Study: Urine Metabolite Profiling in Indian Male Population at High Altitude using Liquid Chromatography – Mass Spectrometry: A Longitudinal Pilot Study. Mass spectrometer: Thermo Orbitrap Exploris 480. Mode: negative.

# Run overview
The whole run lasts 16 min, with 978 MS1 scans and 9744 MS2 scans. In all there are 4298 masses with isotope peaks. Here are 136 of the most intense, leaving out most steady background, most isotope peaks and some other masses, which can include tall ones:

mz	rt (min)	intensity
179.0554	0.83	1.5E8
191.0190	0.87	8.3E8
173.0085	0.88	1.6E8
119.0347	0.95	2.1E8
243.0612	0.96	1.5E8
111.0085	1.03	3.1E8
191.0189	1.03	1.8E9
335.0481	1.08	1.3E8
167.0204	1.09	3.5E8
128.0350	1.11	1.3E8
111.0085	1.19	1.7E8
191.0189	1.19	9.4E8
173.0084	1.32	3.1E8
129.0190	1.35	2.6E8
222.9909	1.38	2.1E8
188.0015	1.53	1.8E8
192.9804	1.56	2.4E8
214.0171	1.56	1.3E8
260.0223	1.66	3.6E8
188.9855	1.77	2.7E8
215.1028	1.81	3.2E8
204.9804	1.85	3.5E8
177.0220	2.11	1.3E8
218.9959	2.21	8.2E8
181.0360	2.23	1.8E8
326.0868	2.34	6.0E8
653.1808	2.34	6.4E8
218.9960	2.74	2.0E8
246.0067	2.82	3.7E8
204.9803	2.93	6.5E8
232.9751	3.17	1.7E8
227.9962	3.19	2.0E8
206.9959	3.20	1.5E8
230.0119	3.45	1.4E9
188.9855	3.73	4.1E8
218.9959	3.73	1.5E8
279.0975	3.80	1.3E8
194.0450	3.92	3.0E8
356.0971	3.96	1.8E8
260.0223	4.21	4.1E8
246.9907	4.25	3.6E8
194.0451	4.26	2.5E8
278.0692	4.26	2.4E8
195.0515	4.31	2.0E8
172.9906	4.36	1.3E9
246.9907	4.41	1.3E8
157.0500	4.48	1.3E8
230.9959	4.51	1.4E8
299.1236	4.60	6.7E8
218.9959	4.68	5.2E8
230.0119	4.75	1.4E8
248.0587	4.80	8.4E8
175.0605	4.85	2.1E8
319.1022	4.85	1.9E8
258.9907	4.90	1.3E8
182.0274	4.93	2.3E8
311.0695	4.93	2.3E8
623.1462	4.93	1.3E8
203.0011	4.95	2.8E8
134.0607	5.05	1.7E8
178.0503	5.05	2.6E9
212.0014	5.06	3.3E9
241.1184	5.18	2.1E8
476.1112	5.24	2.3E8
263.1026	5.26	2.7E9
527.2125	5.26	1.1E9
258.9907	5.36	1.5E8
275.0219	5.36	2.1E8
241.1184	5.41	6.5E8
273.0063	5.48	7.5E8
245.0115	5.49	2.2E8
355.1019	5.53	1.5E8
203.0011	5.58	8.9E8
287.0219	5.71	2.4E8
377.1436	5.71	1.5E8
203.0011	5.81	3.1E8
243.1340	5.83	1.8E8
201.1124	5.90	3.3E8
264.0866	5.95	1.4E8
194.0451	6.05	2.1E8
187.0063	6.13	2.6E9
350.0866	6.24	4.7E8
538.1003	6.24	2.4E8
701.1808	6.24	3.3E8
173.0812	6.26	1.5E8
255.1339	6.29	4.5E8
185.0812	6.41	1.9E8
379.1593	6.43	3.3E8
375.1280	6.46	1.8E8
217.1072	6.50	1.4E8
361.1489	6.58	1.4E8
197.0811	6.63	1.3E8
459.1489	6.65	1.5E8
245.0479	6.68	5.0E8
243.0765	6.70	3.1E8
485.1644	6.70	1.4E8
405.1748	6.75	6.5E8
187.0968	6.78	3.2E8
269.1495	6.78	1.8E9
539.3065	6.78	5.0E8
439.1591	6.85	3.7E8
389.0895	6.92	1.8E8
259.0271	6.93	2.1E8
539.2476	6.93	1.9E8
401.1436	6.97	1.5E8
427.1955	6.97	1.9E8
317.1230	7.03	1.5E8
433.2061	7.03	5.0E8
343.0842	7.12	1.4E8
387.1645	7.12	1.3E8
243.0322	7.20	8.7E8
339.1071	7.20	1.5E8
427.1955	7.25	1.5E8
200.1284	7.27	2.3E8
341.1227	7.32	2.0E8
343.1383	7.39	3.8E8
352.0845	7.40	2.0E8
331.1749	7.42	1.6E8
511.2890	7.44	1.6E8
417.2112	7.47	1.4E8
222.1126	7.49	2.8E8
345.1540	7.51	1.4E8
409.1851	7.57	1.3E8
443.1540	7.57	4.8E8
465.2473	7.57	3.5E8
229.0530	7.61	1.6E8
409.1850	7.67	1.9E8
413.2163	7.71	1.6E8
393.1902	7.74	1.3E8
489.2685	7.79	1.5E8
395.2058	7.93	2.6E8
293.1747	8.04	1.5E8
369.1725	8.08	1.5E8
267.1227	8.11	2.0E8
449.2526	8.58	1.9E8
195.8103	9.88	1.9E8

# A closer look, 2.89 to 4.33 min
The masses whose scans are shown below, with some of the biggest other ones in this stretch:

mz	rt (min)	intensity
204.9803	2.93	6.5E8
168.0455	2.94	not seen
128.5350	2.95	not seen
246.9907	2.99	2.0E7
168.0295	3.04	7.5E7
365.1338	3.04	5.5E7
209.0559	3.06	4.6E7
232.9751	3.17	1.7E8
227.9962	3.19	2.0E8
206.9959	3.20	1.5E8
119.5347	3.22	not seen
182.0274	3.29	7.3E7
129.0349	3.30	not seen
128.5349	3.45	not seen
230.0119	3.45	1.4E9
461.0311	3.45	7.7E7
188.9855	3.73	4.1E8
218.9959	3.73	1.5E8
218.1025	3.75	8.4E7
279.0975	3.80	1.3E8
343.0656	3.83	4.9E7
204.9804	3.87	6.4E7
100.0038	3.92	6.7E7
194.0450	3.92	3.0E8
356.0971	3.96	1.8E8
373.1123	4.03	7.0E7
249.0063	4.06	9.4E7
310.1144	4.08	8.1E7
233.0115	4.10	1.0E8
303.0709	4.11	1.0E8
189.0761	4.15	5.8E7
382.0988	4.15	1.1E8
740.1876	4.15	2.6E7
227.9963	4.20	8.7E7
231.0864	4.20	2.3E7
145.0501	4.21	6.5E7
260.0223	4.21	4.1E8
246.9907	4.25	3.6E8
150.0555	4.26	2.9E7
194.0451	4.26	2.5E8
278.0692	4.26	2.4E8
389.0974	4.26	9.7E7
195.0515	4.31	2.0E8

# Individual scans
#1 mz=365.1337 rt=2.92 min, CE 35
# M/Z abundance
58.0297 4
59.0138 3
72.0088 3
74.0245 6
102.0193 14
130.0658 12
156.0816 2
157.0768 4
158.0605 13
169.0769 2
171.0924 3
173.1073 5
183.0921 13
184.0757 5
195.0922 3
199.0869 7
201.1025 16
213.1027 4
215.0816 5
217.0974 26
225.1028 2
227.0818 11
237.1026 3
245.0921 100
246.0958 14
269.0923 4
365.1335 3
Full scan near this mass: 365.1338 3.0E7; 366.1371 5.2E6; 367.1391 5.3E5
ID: Tentatively Tryptophan 2-C-mannoside, NC(Cc1c(C2OC(CO)C(O)C(O)C2O)[nH]c2ccccc12)C(=O)O or a related isomer (C17H22N2O7, [M-H]-). Confidence 0.68.
Chance of each structure for C17H22N2O7 [M-H]-:
Tryptophan 2-C-mannoside, NC(Cc1c(C2OC(CO)C(O)C(O)C2O)[nH]c2ccccc12)C(=O)O: 0.39
O=C(O)C1Cc2c([nH]c3ccccc23)C(C(O)C(O)C(O)C(O)CO)N1: 0.13
other: 0.48
Peak assignments:
58.0297: C2H4NO-
74.0245: C2H4NO2-
102.0193: C3H4NO3-
130.0658: C9H8N-
158.0605: C10H8NO-
173.1073: C11H13N2-
183.0921: C12H11N2-
184.0757: C12H10NO-
199.0869: C12H11N2O-
201.1025: C12H13N2O-
213.1027: C13H13N2O-
215.0816: C12H11N2O2-
217.0974: C12H13N2O2-
227.0818: C13H11N2O2-
245.0921: C13H13N2O3-
269.0923: C15H13N2O3-
365.1335: C17H21N2O7- (precursor)

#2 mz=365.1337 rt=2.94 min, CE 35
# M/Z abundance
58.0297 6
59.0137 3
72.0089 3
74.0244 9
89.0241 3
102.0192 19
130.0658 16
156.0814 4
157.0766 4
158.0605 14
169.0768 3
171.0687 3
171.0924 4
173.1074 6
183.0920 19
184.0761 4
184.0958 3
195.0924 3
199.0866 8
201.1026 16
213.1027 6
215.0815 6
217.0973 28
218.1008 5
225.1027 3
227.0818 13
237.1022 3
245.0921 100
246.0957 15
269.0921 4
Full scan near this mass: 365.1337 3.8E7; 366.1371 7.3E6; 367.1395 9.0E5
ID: Tentatively Tryptophan 2-C-mannoside, NC(Cc1c(C2OC(CO)C(O)C(O)C2O)[nH]c2ccccc12)C(=O)O or a related isomer (C17H22N2O7, [M-H]-). Confidence 0.68.
Chance of each structure for C17H22N2O7 [M-H]-:
Tryptophan 2-C-mannoside, NC(Cc1c(C2OC(CO)C(O)C(O)C2O)[nH]c2ccccc12)C(=O)O: 0.39
O=C(O)C1Cc2c([nH]c3ccccc23)C(C(O)C(O)C(O)C(O)CO)N1: 0.13
other: 0.48
Peak assignments:
58.0297: C2H4NO-
74.0244: C2H4NO2-
102.0192: C3H4NO3-
130.0658: C9H8N-
157.0766: C10H9N2-
158.0605: C10H8NO-
173.1074: C11H13N2-
183.0920: C12H11N2-
184.0761: C12H10NO-
199.0866: C12H11N2O-
201.1026: C12H13N2O-
213.1027: C13H13N2O-
215.0815: C12H11N2O2-
217.0973: C12H13N2O2-
227.0818: C13H11N2O2-
245.0921: C13H13N2O3-
269.0921: C15H13N2O3-

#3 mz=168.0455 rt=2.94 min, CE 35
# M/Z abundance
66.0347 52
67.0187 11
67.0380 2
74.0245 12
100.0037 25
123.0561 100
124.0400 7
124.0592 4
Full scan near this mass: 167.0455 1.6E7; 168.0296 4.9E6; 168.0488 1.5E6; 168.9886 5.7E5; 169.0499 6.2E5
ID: By mass alone: 74.0245 C2H4NO2-.

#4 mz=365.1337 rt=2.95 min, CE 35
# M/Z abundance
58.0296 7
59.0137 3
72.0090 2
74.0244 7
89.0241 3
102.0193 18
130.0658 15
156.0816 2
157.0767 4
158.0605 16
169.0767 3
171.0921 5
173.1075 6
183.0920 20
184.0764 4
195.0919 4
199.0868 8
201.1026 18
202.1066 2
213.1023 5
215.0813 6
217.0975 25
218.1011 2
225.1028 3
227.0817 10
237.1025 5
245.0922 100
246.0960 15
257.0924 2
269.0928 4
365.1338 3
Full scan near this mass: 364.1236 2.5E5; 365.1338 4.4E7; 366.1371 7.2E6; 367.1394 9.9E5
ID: Tentatively Tryptophan 2-C-mannoside, NC(Cc1c(C2OC(CO)C(O)C(O)C2O)[nH]c2ccccc12)C(=O)O or a related isomer (C17H22N2O7, [M-H]-). Confidence 0.68.
Chance of each structure for C17H22N2O7 [M-H]-:
Tryptophan 2-C-mannoside, NC(Cc1c(C2OC(CO)C(O)C(O)C2O)[nH]c2ccccc12)C(=O)O: 0.39
O=C(O)C1Cc2c([nH]c3ccccc23)C(C(O)C(O)C(O)C(O)CO)N1: 0.13
other: 0.48
Peak assignments:
58.0296: C2H4NO-
74.0244: C2H4NO2-
102.0193: C3H4NO3-
130.0658: C9H8N-
157.0767: C10H9N2-
158.0605: C10H8NO-
171.0921: C11H11N2-
173.1075: C11H13N2-
183.0920: C12H11N2-
199.0868: C12H11N2O-
201.1026: C12H13N2O-
213.1023: C13H13N2O-
215.0813: C12H11N2O2-
217.0975: C12H13N2O2-
227.0817: C13H11N2O2-
237.1025: C15H13N2O-
245.0922: C13H13N2O3-
269.0928: C15H13N2O3-
365.1338: C17H21N2O7- (precursor)

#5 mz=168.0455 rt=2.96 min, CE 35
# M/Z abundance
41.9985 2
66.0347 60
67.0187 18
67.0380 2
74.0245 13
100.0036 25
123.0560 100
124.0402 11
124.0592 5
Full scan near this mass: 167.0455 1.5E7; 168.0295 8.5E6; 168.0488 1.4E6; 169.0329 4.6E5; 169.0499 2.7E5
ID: By mass alone: 74.0245 C2H4NO2-.

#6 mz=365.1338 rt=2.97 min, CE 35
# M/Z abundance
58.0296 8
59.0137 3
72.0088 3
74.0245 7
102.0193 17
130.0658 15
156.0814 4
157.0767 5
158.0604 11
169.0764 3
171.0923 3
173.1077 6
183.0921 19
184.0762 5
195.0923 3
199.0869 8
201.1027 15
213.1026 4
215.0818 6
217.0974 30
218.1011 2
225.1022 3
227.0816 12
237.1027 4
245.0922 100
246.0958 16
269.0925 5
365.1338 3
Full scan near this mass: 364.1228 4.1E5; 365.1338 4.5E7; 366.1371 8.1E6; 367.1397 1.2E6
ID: Tentatively Tryptophan 2-C-mannoside, NC(Cc1c(C2OC(CO)C(O)C(O)C2O)[nH]c2ccccc12)C(=O)O or a related isomer (C17H22N2O7, [M-H]-). Confidence 0.68.
Chance of each structure for C17H22N2O7 [M-H]-:
Tryptophan 2-C-mannoside, NC(Cc1c(C2OC(CO)C(O)C(O)C2O)[nH]c2ccccc12)C(=O)O: 0.39
O=C(O)C1Cc2c([nH]c3ccccc23)C(C(O)C(O)C(O)C(O)CO)N1: 0.13
other: 0.48
Peak assignments:
58.0296: C2H4NO-
74.0245: C2H4NO2-
102.0193: C3H4NO3-
130.0658: C9H8N-
156.0814: C11H10N-
157.0767: C10H9N2-
158.0604: C10H8NO-
173.1077: C11H13N2-
183.0921: C12H11N2-
184.0762: C12H10NO-
199.0869: C12H11N2O-
201.1027: C12H13N2O-
215.0818: C12H11N2O2-
217.0974: C12H13N2O2-
227.0816: C13H11N2O2-
245.0922: C13H13N2O3-
269.0925: C15H13N2O3-
365.1338: C17H21N2O7- (precursor)

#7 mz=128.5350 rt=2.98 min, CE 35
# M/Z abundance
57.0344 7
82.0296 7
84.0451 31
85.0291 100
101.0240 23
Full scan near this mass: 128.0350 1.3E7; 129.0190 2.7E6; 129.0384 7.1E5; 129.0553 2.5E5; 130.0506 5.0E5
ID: Unassigned.

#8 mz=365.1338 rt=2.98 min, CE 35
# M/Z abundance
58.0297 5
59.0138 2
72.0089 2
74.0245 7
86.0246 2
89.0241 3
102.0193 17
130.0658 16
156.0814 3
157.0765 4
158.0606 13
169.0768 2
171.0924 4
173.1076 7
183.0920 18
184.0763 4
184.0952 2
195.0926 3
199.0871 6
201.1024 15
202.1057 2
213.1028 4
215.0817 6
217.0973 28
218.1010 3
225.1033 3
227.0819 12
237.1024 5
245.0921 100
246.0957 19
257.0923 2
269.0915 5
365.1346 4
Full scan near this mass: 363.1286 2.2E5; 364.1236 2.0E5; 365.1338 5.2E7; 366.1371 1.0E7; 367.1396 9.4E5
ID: Tentatively Tryptophan 2-C-mannoside, NC(Cc1c(C2OC(CO)C(O)C(O)C2O)[nH]c2ccccc12)C(=O)O or a related isomer (C17H22N2O7, [M-H]-). Confidence 0.68.
Chance of each structure for C17H22N2O7 [M-H]-:
Tryptophan 2-C-mannoside, NC(Cc1c(C2OC(CO)C(O)C(O)C2O)[nH]c2ccccc12)C(=O)O: 0.39
O=C(O)C1Cc2c([nH]c3ccccc23)C(C(O)C(O)C(O)C(O)CO)N1: 0.13
other: 0.48
Peak assignments:
58.0297: C2H4NO-
74.0245: C2H4NO2-
102.0193: C3H4NO3-
130.0658: C9H8N-
158.0606: C10H8NO-
171.0924: C11H11N2-
173.1076: C11H13N2-
183.0920: C12H11N2-
184.0763: C12H10NO-
199.0871: C12H11N2O-
201.1024: C12H13N2O-
215.0817: C12H11N2O2-
217.0973: C12H13N2O2-
227.0819: C13H11N2O2-
237.1024: C15H13N2O-
245.0921: C13H13N2O3-
269.0915: C15H13N2O3-
365.1346: C17H21N2O7- (precursor)

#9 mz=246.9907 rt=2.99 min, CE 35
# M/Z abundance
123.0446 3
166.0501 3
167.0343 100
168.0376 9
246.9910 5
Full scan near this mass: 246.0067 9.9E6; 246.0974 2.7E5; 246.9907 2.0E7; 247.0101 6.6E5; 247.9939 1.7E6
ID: Likely vanillic acid sulfateacid lactone, COc1cc(C(=O)O)ccc1OS(=O)(=O)O or a close isomer (C8H8O7S, [M-H]-). Confidence 0.77.
Chance of each structure for C8H8O7S [M-H]-:
vanillic acid sulfateacid lactone, COc1cc(C(=O)O)ccc1OS(=O)(=O)O: 0.22
4-methoxy-3-(sulfooxy)benzoic acid, COc1ccc(C(=O)O)cc1OS(=O)(=O)O: 0.10
other: 0.68
Peak assignments:
167.0343: C8H7O4- loss of SO3
246.9910: C8H7O7S- (precursor)

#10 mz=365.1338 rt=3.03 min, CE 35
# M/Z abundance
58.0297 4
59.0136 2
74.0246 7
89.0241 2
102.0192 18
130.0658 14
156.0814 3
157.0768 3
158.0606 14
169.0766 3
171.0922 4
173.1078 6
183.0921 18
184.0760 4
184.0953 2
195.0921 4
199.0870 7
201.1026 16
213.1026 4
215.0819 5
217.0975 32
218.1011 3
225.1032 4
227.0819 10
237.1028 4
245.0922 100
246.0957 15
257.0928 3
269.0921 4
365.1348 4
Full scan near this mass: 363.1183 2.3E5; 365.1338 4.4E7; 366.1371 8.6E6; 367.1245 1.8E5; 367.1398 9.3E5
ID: Tentatively Tryptophan 2-C-mannoside, NC(Cc1c(C2OC(CO)C(O)C(O)C2O)[nH]c2ccccc12)C(=O)O or a related isomer (C17H22N2O7, [M-H]-). Confidence 0.68.
Chance of each structure for C17H22N2O7 [M-H]-:
Tryptophan 2-C-mannoside, NC(Cc1c(C2OC(CO)C(O)C(O)C2O)[nH]c2ccccc12)C(=O)O: 0.39
O=C(O)C1Cc2c([nH]c3ccccc23)C(C(O)C(O)C(O)C(O)CO)N1: 0.13
other: 0.48
Peak assignments:
58.0297: C2H4NO-
74.0246: C2H4NO2-
102.0192: C3H4NO3-
130.0658: C9H8N-
158.0606: C10H8NO-
173.1078: C11H13N2-
183.0921: C12H11N2-
184.0760: C12H10NO-
199.0870: C12H11N2O-
201.1026: C12H13N2O-
213.1026: C13H13N2O-
215.0819: C12H11N2O2-
217.0975: C12H13N2O2-
225.1032: C14H13N2O-
227.0819: C13H11N2O2-
245.0922: C13H13N2O3-
269.0921: C15H13N2O3-
365.1348: C17H21N2O7- (precursor)

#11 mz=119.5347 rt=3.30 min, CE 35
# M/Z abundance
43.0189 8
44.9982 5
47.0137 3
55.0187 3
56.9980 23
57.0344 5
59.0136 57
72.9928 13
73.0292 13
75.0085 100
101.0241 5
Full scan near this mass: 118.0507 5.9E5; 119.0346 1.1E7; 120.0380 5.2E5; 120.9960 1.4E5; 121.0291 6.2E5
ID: No annotation.

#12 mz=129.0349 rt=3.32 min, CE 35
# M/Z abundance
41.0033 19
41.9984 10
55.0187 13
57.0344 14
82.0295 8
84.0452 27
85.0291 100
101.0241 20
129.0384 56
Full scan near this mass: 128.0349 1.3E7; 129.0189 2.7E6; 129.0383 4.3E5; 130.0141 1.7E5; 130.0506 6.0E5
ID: Unassigned.

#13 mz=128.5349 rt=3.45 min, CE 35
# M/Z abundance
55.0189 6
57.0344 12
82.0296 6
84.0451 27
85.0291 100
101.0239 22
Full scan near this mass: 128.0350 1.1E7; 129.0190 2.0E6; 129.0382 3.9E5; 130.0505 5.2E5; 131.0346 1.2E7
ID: Unknown.

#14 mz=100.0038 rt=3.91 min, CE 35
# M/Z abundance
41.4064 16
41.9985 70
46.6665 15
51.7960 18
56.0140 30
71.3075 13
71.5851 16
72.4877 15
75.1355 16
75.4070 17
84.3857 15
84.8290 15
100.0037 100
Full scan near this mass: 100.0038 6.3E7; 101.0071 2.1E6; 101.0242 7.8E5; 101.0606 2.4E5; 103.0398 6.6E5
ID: Likely formula C3H3NO3 ([M-H]-, ion C3H2NO3-).

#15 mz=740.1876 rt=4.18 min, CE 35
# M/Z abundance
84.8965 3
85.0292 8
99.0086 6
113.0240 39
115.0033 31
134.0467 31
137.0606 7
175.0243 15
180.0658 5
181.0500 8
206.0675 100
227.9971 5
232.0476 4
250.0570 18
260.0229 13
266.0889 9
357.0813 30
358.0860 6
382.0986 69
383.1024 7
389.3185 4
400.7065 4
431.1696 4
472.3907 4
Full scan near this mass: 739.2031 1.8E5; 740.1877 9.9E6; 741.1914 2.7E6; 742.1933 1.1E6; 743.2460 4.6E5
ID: By mass alone: 137.0606 C8H9O2-, 134.0467 C5H4N5-, 115.0033 C4H3O4-, 113.0240 C5H5O3-, 99.0086 C4H3O3-, 85.0292 C4H5O2-. Often a marker: 134.0467 (deprotonated adenine), 113.0240 (hexuronic acid or hexose fragment); isomers are possible. Tentative formulas, best first: C29H34N5O18- 0.09.

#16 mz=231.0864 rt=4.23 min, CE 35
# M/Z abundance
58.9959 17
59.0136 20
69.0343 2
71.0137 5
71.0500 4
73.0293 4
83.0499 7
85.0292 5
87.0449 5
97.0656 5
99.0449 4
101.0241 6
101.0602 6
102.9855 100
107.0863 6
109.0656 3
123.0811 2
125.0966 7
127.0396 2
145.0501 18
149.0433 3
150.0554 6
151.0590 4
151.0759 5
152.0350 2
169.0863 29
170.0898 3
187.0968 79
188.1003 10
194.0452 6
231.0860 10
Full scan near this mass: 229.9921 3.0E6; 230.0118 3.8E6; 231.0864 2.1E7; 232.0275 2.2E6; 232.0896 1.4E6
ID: Likely formula C10H16O6 ([M-H]-, ion C10H15O6-). Confidence 0.98.
Peak assignments:
59.0136: C2H3O2-
71.0137: C3H3O2-
71.0500: C4H7O-
73.0293: C3H5O2-
83.0499: C5H7O-
85.0292: C4H5O2-
87.0449: C4H7O2-
97.0656: C6H9O-
99.0449: C5H7O2-
101.0241: C4H5O3-
101.0602: C5H9O2-
107.0863: C8H11-
125.0966: C8H13O-
145.0501: C6H9O4- loss of C4H6O2
151.0759: C9H11O2- loss of CH4O4
169.0863: C9H13O3- loss of CH2O3
187.0968: C9H15O4- loss of CO2
231.0860: C10H15O6- (precursor)

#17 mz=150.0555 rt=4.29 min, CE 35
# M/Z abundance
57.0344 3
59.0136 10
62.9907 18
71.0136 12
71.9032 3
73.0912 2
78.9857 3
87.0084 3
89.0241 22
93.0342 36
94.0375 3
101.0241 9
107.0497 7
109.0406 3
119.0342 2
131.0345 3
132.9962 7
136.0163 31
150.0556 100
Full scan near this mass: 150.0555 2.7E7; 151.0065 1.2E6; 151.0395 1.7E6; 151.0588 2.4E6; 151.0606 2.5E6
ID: Ion formula probably C8H8NO2-.

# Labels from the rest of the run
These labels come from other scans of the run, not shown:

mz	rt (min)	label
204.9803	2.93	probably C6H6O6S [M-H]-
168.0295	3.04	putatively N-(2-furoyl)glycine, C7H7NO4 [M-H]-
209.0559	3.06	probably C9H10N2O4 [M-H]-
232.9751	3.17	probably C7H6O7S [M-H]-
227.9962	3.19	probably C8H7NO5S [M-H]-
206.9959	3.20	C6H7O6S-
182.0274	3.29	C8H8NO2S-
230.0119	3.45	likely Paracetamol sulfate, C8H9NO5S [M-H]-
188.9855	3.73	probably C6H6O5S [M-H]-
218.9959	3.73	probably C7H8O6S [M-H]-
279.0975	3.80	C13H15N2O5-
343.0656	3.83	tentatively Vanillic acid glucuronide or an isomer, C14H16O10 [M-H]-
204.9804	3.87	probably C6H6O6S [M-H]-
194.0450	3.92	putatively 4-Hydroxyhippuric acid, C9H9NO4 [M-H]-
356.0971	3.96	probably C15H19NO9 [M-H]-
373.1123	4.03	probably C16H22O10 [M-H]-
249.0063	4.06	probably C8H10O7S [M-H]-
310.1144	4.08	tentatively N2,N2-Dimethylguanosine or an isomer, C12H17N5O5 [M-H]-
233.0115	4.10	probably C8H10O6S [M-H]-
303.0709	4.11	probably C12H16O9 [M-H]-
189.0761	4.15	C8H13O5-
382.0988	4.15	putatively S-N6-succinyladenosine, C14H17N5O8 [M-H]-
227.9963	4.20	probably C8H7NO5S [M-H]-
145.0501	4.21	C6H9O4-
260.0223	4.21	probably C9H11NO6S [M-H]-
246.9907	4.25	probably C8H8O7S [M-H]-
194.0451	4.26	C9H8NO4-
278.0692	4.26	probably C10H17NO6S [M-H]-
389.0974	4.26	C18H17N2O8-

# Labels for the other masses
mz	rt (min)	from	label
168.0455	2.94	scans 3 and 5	not assigned
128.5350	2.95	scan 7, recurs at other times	not assigned (perhaps background, or a peak's tail)
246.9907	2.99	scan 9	likely vanillic acid sulfateacid lactone or an isomer, C8H8O7S [M-H]-
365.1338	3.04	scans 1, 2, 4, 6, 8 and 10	tentatively Tryptophan 2-C-mannoside or an isomer, C17H22N2O7 [M-H]-
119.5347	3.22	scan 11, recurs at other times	not assigned (perhaps background, or a peak's tail)
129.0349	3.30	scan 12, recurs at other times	not assigned (perhaps background, or a peak's tail)
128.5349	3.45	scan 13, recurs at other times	not assigned (perhaps background, or a peak's tail)
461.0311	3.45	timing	probably [2M-H]- of the molecule that gives 230.0119 (likely Paracetamol sulfate)
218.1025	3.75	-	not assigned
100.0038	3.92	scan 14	probably C3H3NO3 [M-H]-
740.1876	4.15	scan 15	not assigned
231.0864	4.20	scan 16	probably C10H16O6 [M-H]-
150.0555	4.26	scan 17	tentatively C8H8NO2-
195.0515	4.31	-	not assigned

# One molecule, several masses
- At 3.45 min, 2 masses probably come from one molecule, likely Paracetamol sulfate (C8H9NO5S): 230.0119 [M-H]- and 461.0311 [2M-H]-.